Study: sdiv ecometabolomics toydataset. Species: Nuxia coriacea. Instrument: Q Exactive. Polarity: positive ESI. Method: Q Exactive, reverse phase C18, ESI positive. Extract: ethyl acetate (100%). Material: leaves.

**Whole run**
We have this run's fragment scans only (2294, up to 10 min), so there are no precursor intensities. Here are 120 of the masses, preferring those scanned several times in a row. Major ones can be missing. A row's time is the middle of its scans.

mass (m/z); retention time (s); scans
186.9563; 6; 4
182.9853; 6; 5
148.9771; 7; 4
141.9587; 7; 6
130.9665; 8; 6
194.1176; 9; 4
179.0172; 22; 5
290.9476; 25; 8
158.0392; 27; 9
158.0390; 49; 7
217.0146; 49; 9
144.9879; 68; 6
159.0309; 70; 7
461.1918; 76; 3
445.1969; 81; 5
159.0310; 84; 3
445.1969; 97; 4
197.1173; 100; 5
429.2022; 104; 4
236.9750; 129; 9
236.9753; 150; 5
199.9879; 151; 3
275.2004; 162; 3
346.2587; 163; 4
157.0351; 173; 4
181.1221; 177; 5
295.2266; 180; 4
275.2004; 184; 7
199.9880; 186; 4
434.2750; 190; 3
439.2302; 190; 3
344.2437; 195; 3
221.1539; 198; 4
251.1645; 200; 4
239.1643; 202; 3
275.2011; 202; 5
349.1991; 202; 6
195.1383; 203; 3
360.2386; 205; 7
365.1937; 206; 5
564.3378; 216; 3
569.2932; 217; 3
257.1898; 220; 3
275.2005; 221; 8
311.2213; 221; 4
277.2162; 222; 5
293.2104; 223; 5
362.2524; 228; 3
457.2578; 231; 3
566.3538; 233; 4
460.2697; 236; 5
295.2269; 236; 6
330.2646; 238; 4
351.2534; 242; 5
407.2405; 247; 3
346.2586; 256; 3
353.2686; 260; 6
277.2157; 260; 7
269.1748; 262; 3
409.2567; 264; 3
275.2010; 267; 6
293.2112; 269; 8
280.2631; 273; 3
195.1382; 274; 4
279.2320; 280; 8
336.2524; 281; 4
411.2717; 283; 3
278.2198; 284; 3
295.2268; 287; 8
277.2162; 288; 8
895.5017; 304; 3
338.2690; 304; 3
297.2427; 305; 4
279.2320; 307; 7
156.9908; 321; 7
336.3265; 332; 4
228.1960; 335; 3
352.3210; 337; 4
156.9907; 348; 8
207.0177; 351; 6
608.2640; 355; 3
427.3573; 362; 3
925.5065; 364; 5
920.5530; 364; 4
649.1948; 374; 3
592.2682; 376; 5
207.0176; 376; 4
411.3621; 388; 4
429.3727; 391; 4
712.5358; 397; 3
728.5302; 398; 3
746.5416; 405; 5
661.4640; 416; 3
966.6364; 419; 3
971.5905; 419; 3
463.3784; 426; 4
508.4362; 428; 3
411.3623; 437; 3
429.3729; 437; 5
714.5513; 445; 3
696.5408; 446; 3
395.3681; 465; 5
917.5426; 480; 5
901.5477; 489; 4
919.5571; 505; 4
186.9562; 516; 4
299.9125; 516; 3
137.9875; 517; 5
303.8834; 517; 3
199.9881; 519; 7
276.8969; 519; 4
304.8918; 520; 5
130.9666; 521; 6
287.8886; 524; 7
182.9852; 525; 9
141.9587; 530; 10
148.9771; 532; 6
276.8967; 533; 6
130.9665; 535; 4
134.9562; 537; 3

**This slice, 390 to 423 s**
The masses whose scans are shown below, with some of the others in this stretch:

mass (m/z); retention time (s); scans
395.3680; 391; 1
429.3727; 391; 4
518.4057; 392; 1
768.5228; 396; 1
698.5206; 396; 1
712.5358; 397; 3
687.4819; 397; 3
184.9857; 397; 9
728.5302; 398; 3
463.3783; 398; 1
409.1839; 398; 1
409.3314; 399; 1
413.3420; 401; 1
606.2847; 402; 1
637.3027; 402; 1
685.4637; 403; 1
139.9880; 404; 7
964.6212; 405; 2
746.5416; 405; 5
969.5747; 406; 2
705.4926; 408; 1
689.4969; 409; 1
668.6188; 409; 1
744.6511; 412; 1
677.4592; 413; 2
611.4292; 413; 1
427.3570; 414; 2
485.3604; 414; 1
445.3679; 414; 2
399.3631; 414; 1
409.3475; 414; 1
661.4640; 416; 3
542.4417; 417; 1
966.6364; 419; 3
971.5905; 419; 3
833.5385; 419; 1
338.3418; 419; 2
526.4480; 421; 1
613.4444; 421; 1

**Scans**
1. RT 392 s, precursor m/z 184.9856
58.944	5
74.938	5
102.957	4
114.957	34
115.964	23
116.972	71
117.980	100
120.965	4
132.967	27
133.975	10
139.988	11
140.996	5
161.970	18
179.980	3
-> Reads as inorganic or metal-containing ion.

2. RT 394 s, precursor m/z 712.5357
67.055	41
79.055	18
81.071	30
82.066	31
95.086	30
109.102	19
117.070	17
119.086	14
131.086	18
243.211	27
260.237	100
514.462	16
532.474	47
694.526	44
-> A weak lead: HexCer 34:3;O3, C40H73NO9, [M+H]+.
Peaks:
67.055: C5H7+
79.055: C6H7+
81.071: C6H9+
82.066: C5H8N+
95.086: C7H11+
109.102: C8H13+
117.070: C9H9+
119.086: C9H11+
131.086: C10H11+
243.211: C18H27+
260.237: C18H30N+
532.474: C34H62NO3+
694.526: C40H72NO8+ (H2O lost)

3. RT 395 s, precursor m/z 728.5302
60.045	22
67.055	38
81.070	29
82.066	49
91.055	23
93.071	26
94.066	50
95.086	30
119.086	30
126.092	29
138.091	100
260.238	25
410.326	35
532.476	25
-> A weak lead: HexCer 34:3;O4, C40H73NO10, [M+H]+. This scan alone may not settle the call.
Peaks:
60.045: C2H6NO+
67.055: C5H7+
81.070: C6H9+
82.066: C5H8N+
91.055: C7H7+
93.071: C7H9+
94.066: C6H8N+
95.086: C7H11+
119.086: C9H11+
126.092: C7H12NO+
138.091: C8H12NO+
260.238: C18H30N+
410.326: C24H44NO4+
532.476: C34H62NO3+

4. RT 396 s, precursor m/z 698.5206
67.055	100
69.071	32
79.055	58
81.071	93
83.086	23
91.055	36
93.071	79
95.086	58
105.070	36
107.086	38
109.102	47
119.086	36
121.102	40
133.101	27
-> Best ion formula, uncertain: C39H72NO9+. This ion alone may not settle the call.
Peaks:
67.055: C5H7+
69.071: C5H9+
79.055: C6H7+
81.071: C6H9+
83.086: C6H11+
91.055: C7H7+
93.071: C7H9+
95.086: C7H11+
105.070: C8H9+
107.086: C8H11+
109.102: C8H13+
119.086: C9H11+
121.102: C9H13+
133.101: C10H13+

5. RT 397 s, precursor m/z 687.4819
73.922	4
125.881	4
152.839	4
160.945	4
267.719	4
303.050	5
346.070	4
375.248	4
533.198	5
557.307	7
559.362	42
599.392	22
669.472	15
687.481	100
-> Precursor loses H2O to 669.472. Tentative formulas, best first: C34H72O11P+ 0.63. Top candidate: [M+H]+ of C34H71O11P. Under C34H72O11P+: fragments: 669.472 C34H70O10P+, 599.392 C29H60O10P+, 559.362 C26H56O10P+. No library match.

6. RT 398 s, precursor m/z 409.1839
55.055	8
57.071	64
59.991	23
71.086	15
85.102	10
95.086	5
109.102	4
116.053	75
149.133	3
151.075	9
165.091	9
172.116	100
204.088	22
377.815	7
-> Best ion formula, uncertain: C19H30NaO8+. The call may need more than this one scan. Some main peaks are unassigned, so the spectrum may be mixed.

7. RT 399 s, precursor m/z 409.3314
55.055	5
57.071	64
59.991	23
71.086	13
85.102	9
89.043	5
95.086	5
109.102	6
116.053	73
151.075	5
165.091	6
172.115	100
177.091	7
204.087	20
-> Fragments with one fitting formula: 109.102 C8H13+, 95.086 C7H11+, 85.102 C6H13+, 71.086 C5H11+, 57.071 C4H9+, 55.055 C4H7+. Formula: undetermined. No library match.

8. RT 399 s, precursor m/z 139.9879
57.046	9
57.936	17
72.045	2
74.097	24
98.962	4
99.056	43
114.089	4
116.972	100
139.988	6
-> Formula: undetermined. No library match.

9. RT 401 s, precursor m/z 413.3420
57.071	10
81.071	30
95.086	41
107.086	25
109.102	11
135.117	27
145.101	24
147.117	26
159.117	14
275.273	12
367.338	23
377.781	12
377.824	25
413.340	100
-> The ion is C28H45O2+.
Peaks:
57.071: C4H9+
81.071: C6H9+
95.086: C7H11+
107.086: C8H11+
109.102: C8H13+
135.117: C10H15+
147.117: C11H15+
159.117: C12H15+
275.273: C20H35+
367.338: C27H43+ (CH2O2 lost)
413.340: C28H45O2+ precursor
Structure candidates for C28H44O2 [M+H]+, most likely first:
1alpha-hydroxyvitamin D2, C=C1C(=CC=C2CCCC3(C)C2CCC3C(C)C=CC(C)C(C)C)CC(O)CC1O, p=19%
something else, p=81%

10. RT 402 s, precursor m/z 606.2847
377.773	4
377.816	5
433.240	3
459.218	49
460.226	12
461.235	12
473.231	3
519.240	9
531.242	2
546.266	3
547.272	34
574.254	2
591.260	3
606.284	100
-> Tentative formulas, best first: C38H40NO6+ 0.42. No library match.

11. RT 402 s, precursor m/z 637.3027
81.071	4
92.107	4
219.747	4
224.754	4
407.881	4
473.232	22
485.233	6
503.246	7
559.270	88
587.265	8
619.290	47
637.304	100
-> Ion C37H41N4O6+, likely [M+H]+ of C37H40N4O6; structure open. Likely class: Tetrapyrroles and derivatives.
Peaks:
81.071: C6H9+
473.232: C30H33O5+
587.265: C36H35N4O4+
637.304: C37H41N4O6+ precursor

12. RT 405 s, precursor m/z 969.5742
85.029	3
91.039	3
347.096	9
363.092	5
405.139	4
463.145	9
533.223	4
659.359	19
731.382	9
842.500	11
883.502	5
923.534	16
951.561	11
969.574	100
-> Precursor loses C2H6O to 923.534. Fragments with one fitting formula: 91.039 C3H7O3+, 85.029 C4H5O2+. Formula: undetermined. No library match.

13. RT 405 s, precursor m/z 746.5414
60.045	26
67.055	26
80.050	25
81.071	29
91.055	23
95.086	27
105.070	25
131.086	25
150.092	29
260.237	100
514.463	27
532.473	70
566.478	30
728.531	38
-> Best ion formula, uncertain: C40H76NO11+. This ion alone may not settle the call.
Peaks:
60.045: C2H6NO+
67.055: C5H7+
80.050: C5H6N+
81.071: C6H9+
91.055: C7H7+
95.086: C7H11+
105.070: C8H9+
131.086: C10H11+
150.092: C9H12NO+
260.237: C18H30N+
532.473: C34H62NO3+
566.478: C34H64NO5+
728.531: C40H74NO10+ (H2O lost)

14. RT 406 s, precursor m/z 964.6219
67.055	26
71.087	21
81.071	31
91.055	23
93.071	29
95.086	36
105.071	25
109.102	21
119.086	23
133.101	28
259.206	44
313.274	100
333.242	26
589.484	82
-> Fragments with one fitting formula: 133.101 C10H13+, 119.086 C9H11+, 109.102 C8H13+, 105.071 C8H9+, 95.086 C7H11+, 93.071 C7H9+, 91.055 C7H7+, 81.071 C6H9+, 71.087 C5H11+, 67.055 C5H7+. Commonly read as 91.055 (benzyl or tropylium), though other structures fit. Formula: undetermined. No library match.

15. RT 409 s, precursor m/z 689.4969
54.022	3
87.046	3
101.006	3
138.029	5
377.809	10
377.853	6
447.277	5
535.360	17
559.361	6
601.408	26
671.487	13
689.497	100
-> Precursor loses H2O to 671.487. Formula: undetermined. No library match.

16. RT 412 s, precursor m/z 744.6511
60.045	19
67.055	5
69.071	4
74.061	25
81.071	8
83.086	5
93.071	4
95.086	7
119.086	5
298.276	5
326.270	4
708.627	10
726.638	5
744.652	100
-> Best ion formula, uncertain: C47H86NO5+.
Peaks:
60.045: C2H6NO+
67.055: C5H7+
69.071: C5H9+
74.061: C3H8NO+
81.071: C6H9+
83.086: C6H11+
93.071: C7H9+
95.086: C7H11+
119.086: C9H11+
298.276: C18H36NO2+
326.270: C19H36NO3+
744.652: C47H86NO5+ precursor

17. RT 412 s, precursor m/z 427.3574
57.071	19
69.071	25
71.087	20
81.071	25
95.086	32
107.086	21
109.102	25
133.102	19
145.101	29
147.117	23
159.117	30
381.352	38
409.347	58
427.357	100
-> The ion is C29H47O2+.
Peaks:
57.071: C4H9+
69.071: C5H9+
71.087: C5H11+
81.071: C6H9+
95.086: C7H11+
107.086: C8H11+
109.102: C8H13+
133.102: C10H13+
145.101: C11H13+
147.117: C11H15+
159.117: C12H15+
381.352: C28H45+ (CH2O2 lost)
409.347: C29H45O+ (H2O lost)
427.357: C29H47O2+ precursor

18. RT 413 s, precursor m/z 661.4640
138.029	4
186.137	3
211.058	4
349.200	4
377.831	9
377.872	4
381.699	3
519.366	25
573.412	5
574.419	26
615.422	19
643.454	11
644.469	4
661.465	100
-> Ion C37H66NaO8+, likely [M+Na]+ of C37H66O8; structure open. Likely class: Fatty Acyls.
Peaks:
211.058: C8H12NaO5+
349.200: C18H30NaO5+
519.366: C29H52NaO6+
573.412: C33H58NaO6+ (C4H8O2 lost)
574.419: C33H59NaO6+•
615.422: C35H60NaO7+ (C2H6O lost)
643.454: C37H64NaO7+ (H2O lost)
644.469: C37H65NaO7+•
661.465: C37H66NaO8+ precursor
Structure candidates for C37H66O8 [M+Na]+, most likely first:
CCCCCCCCCCCCCCCC(=O)OCC(O)COC(=O)CC=CCC1C(O)CC(O)C1C=CC(O)CCCCC, p=9%
Bullatalicin, CCCCCCCCCCC(O)C1CCC(C(O)CCC(O)C2CCC(CCCCCCCC(O)CC3=CC(C)OC3=O)O2)O1, p=7%
CCCCCCCCCCCCCCCC(=O)OC(CO)COC(=O)CC=CCC1C(O)CC(O)C1C=CC(O)CCCCC, p=5%
something else, p=79%

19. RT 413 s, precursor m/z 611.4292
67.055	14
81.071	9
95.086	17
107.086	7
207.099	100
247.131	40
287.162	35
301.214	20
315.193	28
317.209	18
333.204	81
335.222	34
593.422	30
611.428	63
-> Best ion formula, uncertain: C36H60NaO6+. This scan alone may not settle the call.
Peaks:
67.055: C5H7+
81.071: C6H9+
95.086: C7H11+
107.086: C8H11+
207.099: C10H16NaO3+
247.131: C13H20NaO3+
287.162: C16H24NaO3+
301.214: C18H30NaO2+
315.193: C18H28NaO3+
317.209: C18H30NaO3+
333.204: C18H30NaO4+
593.422: C36H58NaO5+ (H2O lost)
611.428: C36H60NaO6+ precursor

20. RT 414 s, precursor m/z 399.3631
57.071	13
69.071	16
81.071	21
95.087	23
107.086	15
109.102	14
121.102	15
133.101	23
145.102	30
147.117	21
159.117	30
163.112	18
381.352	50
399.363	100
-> The ion is C28H47O+.
Peaks:
57.071: C4H9+
69.071: C5H9+
81.071: C6H9+
95.087: C7H11+
107.086: C8H11+
109.102: C8H13+
121.102: C9H13+
133.101: C10H13+
145.102: C11H13+
147.117: C11H15+
159.117: C12H15+
163.112: C11H15O+
381.352: C28H45+ (H2O lost)
399.363: C28H47O+ precursor

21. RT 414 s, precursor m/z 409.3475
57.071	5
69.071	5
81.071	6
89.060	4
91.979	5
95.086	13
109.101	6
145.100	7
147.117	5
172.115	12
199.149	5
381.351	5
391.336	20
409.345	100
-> Fragments with one fitting formula: 147.117 C11H15+, 109.101 C8H13+, 95.086 C7H11+, 89.060 C4H9O2+, 81.071 C6H9+, 69.071 C5H9+, 57.071 C4H9+. Commonly read as 89.060 (polyethylene glycol unit), though other structures fit. Formula: undetermined. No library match.

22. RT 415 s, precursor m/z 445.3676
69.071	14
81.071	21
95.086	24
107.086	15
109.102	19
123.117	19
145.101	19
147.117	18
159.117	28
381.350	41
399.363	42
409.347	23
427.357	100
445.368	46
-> The ion is C29H49O3+.
Peaks:
69.071: C5H9+
81.071: C6H9+
95.086: C7H11+
107.086: C8H11+
109.102: C8H13+
123.117: C9H15+
145.101: C11H13+
147.117: C11H15+
159.117: C12H15+
399.363: C28H47O+ (CH2O2 lost)
409.347: C29H45O+ (2 H2O lost)
427.357: C29H47O2+ (H2O lost)
445.368: C29H49O3+ precursor

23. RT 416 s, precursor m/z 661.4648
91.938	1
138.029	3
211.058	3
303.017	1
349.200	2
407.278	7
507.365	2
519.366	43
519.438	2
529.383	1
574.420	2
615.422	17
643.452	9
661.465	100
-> Ion C37H66NaO8+, likely [M+Na]+ of C37H66O8; structure open.
Peaks:
211.058: C8H12NaO5+
349.200: C18H30NaO5+
407.278: C22H40NaO5+
507.365: C28H52NaO6+
519.366: C29H52NaO6+
519.438: C31H60NaO4+
615.422: C35H60NaO7+ (C2H6O lost)
661.465: C37H66NaO8+ precursor
Structure candidates for C37H66O8 [M+Na]+, most likely first:
CCCCCCCCCCCCCCCC(=O)OCC(O)COC(=O)CC=CCC1C(O)CC(O)C1C=CC(O)CCCCC, p=10%
Bullatalicin, CCCCCCCCCCC(O)C1CCC(C(O)CCC(O)C2CCC(CCCCCCCC(O)CC3=CC(C)OC3=O)O2)O1, p=7%
CCCCCCCCCCCCCCCC(=O)OC(CO)COC(=O)CC=CCC1C(O)CC(O)C1C=CC(O)CCCCC, p=5%
something else, p=78%

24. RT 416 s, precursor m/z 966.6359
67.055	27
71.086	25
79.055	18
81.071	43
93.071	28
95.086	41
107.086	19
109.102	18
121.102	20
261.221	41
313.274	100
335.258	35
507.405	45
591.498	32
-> Fragments with one fitting formula: 121.102 C9H13+, 109.102 C8H13+, 107.086 C8H11+, 95.086 C7H11+, 93.071 C7H9+, 81.071 C6H9+, 79.055 C6H7+, 71.086 C5H11+, 67.055 C5H7+. Formula: undetermined. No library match.

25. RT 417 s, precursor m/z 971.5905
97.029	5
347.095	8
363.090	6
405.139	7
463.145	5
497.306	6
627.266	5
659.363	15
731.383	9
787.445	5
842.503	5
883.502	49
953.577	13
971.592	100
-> Fragments with one fitting formula: 97.029 C5H5O2+. Formula: undetermined. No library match.

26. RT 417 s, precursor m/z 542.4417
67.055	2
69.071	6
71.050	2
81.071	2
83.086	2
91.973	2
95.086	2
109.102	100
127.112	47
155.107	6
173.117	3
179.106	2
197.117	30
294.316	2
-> Tentative formulas, best first: C31H60NO6+ 0.88. Under C31H60NO6+: fragment formulas: 197.117 C11H17O3+, 155.107 C9H15O2+, 127.112 C8H15O+, 109.102 C8H13+, 69.071 C5H9+. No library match.

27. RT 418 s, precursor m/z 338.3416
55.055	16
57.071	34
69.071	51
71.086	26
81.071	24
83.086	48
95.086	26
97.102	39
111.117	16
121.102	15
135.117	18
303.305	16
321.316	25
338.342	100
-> Ion C22H44NO+, likely [M+H]+ of C22H43NO; structure open.
Peaks:
55.055: C4H7+
57.071: C4H9+
69.071: C5H9+
71.086: C5H11+
81.071: C6H9+
83.086: C6H11+
95.086: C7H11+
97.102: C7H13+
111.117: C8H15+
121.102: C9H13+
135.117: C10H15+
303.305: C22H39+ (H2O + NH3 lost)
321.316: C22H41O+ (NH3 lost)
338.342: C22H44NO+ precursor

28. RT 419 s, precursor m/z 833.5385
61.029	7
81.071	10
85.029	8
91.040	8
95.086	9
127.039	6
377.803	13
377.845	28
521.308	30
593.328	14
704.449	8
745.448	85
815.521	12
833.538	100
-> Fragments with one fitting formula: 95.086 C7H11+, 91.040 C3H7O3+, 85.029 C4H5O2+, 81.071 C6H9+, 61.029 C2H5O2+. Formula: undetermined. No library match.

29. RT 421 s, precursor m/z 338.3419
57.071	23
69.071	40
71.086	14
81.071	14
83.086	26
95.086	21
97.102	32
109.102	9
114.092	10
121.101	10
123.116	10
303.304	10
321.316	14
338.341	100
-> Tentative: FA 22:1 amide (C22H43NO, [M+H]+). Double-bond position and branching are not determined.
Peaks:
57.071: C4H9+
69.071: C5H9+
71.086: C5H11+
81.071: C6H9+
83.086: C6H11+
95.086: C7H11+
97.102: C7H13+
109.102: C8H13+
114.092: C6H12NO+
121.101: C9H13+
303.304: C22H39+ (H2O + NH3 lost)
321.316: C22H41O+ (NH3 lost)
338.341: C22H44NO+ precursor

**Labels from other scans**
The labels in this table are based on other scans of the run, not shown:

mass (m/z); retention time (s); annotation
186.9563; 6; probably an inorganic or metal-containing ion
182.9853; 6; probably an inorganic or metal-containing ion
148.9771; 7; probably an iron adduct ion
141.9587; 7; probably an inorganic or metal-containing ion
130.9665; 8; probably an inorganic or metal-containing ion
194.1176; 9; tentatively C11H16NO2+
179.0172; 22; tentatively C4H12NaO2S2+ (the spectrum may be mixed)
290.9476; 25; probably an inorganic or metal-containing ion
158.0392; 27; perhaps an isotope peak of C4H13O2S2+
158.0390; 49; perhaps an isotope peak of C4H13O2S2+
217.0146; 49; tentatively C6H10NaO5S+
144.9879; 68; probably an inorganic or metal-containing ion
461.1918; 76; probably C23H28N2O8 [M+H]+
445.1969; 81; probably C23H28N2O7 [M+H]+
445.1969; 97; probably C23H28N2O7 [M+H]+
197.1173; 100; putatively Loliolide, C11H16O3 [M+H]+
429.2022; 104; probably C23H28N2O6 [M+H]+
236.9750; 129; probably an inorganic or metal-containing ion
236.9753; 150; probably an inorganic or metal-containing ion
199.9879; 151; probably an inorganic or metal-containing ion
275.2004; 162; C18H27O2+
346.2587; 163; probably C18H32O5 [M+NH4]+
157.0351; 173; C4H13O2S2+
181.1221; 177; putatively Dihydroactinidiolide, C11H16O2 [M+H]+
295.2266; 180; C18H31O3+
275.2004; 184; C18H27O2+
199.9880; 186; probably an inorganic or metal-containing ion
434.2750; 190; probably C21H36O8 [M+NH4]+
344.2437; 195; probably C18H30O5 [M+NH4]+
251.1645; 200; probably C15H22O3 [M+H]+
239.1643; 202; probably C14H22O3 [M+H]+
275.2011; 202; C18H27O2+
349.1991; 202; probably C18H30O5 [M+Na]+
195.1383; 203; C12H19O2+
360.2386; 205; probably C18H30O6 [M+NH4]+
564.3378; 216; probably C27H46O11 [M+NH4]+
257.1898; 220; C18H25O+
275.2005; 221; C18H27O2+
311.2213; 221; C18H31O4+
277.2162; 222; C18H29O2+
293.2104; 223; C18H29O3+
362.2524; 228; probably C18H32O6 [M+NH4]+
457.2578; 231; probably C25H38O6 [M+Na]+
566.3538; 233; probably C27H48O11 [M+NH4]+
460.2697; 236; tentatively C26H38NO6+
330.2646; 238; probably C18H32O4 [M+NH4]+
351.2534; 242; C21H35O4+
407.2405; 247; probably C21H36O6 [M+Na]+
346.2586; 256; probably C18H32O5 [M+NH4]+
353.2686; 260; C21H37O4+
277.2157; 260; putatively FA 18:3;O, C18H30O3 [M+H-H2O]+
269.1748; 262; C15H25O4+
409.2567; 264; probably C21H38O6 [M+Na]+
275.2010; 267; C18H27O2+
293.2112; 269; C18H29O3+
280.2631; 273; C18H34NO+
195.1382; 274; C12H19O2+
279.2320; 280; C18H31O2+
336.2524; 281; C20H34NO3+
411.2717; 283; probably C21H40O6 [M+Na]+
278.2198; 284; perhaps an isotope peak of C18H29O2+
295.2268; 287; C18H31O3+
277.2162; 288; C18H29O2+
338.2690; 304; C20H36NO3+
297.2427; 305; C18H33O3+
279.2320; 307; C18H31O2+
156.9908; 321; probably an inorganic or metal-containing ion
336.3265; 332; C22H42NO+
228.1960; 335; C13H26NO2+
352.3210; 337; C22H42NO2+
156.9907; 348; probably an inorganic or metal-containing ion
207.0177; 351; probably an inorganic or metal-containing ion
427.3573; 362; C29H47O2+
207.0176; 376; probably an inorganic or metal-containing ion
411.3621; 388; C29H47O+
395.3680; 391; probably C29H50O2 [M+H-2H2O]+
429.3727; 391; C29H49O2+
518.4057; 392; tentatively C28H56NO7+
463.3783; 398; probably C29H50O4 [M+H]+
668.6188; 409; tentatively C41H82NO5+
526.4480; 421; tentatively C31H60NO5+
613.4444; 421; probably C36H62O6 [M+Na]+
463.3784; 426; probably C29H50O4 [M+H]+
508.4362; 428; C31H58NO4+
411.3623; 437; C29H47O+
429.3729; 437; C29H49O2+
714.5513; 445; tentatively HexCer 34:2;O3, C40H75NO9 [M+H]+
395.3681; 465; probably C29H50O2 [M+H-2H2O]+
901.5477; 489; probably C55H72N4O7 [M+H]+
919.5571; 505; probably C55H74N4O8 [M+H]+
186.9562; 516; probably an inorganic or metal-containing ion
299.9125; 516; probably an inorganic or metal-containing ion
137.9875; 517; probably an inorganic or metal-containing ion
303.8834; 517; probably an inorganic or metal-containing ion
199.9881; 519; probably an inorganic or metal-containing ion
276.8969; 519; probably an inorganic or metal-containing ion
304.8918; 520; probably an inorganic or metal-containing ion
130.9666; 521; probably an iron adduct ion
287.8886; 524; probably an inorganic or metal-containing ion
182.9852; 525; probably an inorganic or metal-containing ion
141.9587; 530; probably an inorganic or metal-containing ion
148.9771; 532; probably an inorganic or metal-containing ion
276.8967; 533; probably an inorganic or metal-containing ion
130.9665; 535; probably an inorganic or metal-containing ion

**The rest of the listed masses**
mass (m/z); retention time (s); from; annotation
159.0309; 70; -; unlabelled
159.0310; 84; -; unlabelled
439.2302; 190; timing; probably [M+Na]+ of the molecule that gives 434.2750 (C21H36O8)
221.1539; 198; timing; probably [M+H-H2O]+ of the molecule that gives 239.1643 (C14H22O3)
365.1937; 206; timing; probably [M+Na]+ of the molecule that gives 360.2386 (C18H30O6)
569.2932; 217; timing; probably [M+Na]+ of the molecule that gives 564.3378 (C27H46O11)
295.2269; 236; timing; probably [M+H-H2O]+ of the molecule that gives 330.2646 (C18H32O4)
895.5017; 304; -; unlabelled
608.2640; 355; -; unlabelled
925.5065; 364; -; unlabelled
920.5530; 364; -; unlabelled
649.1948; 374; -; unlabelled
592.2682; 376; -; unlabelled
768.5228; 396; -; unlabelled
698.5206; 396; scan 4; tentatively C39H72NO9+
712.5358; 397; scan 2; tentatively HexCer 34:3;O3, C40H73NO9 [M+H]+
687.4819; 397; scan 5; unlabelled
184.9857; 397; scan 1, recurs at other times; probably an inorganic or metal-containing ion (perhaps background, or a peak's tail)
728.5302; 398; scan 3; tentatively HexCer 34:3;O4, C40H73NO10 [M+H]+
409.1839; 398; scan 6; tentatively C19H30NaO8+ (the spectrum may be mixed)
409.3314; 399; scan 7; unlabelled
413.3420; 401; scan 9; C28H45O2+
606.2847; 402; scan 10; unlabelled
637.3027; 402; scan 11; probably C37H40N4O6 [M+H]+
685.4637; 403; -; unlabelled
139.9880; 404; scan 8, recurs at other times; unlabelled (perhaps background, or a peak's tail)
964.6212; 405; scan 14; unlabelled
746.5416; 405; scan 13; tentatively C40H76NO11+
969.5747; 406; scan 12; unlabelled
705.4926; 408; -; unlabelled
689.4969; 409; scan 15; unlabelled
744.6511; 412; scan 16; tentatively C47H86NO5+
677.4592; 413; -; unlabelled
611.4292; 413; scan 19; tentatively C36H60NaO6+
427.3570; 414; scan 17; C29H47O2+
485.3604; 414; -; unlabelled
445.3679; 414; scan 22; C29H49O3+
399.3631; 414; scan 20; C28H47O+
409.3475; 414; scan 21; unlabelled
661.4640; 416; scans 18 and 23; probably C37H66O8 [M+Na]+
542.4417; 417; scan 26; unlabelled
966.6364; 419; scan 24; unlabelled
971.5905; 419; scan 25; unlabelled
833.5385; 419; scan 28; unlabelled
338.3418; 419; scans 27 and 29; tentatively FA 22:1 amide or an isomer, C22H43NO [M+H]+, usually a lab contaminant
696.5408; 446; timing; probably [M+H-H2O]+ of the molecule that gives 714.5513 (tentatively HexCer 34:2;O3)
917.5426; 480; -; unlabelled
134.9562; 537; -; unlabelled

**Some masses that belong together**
- At 190 s, 2 masses probably come from one molecule, C21H36O8: 434.2750 [M+NH4]+ and 439.2302 [M+Na]+.
- At 202 s, 2 masses probably come from one molecule, C14H22O3: 239.1643 [M+H]+ and 221.1539 [M+H-H2O]+.
- At 205 s, 2 masses probably come from one molecule, C18H30O6: 360.2386 [M+NH4]+ and 365.1937 [M+Na]+.
- At 216 s, 2 masses probably come from one molecule, C27H46O11: 564.3378 [M+NH4]+ and 569.2932 [M+Na]+.
- At 238 s, 2 masses probably come from one molecule, C18H32O4: 330.2646 [M+NH4]+ and 295.2269 [M+H-H2O]+.
- At 445 s, 2 masses probably come from one molecule, tentatively HexCer 34:2;O3 (C40H75NO9): 714.5513 [M+H]+ and 696.5408 [M+H-H2O]+.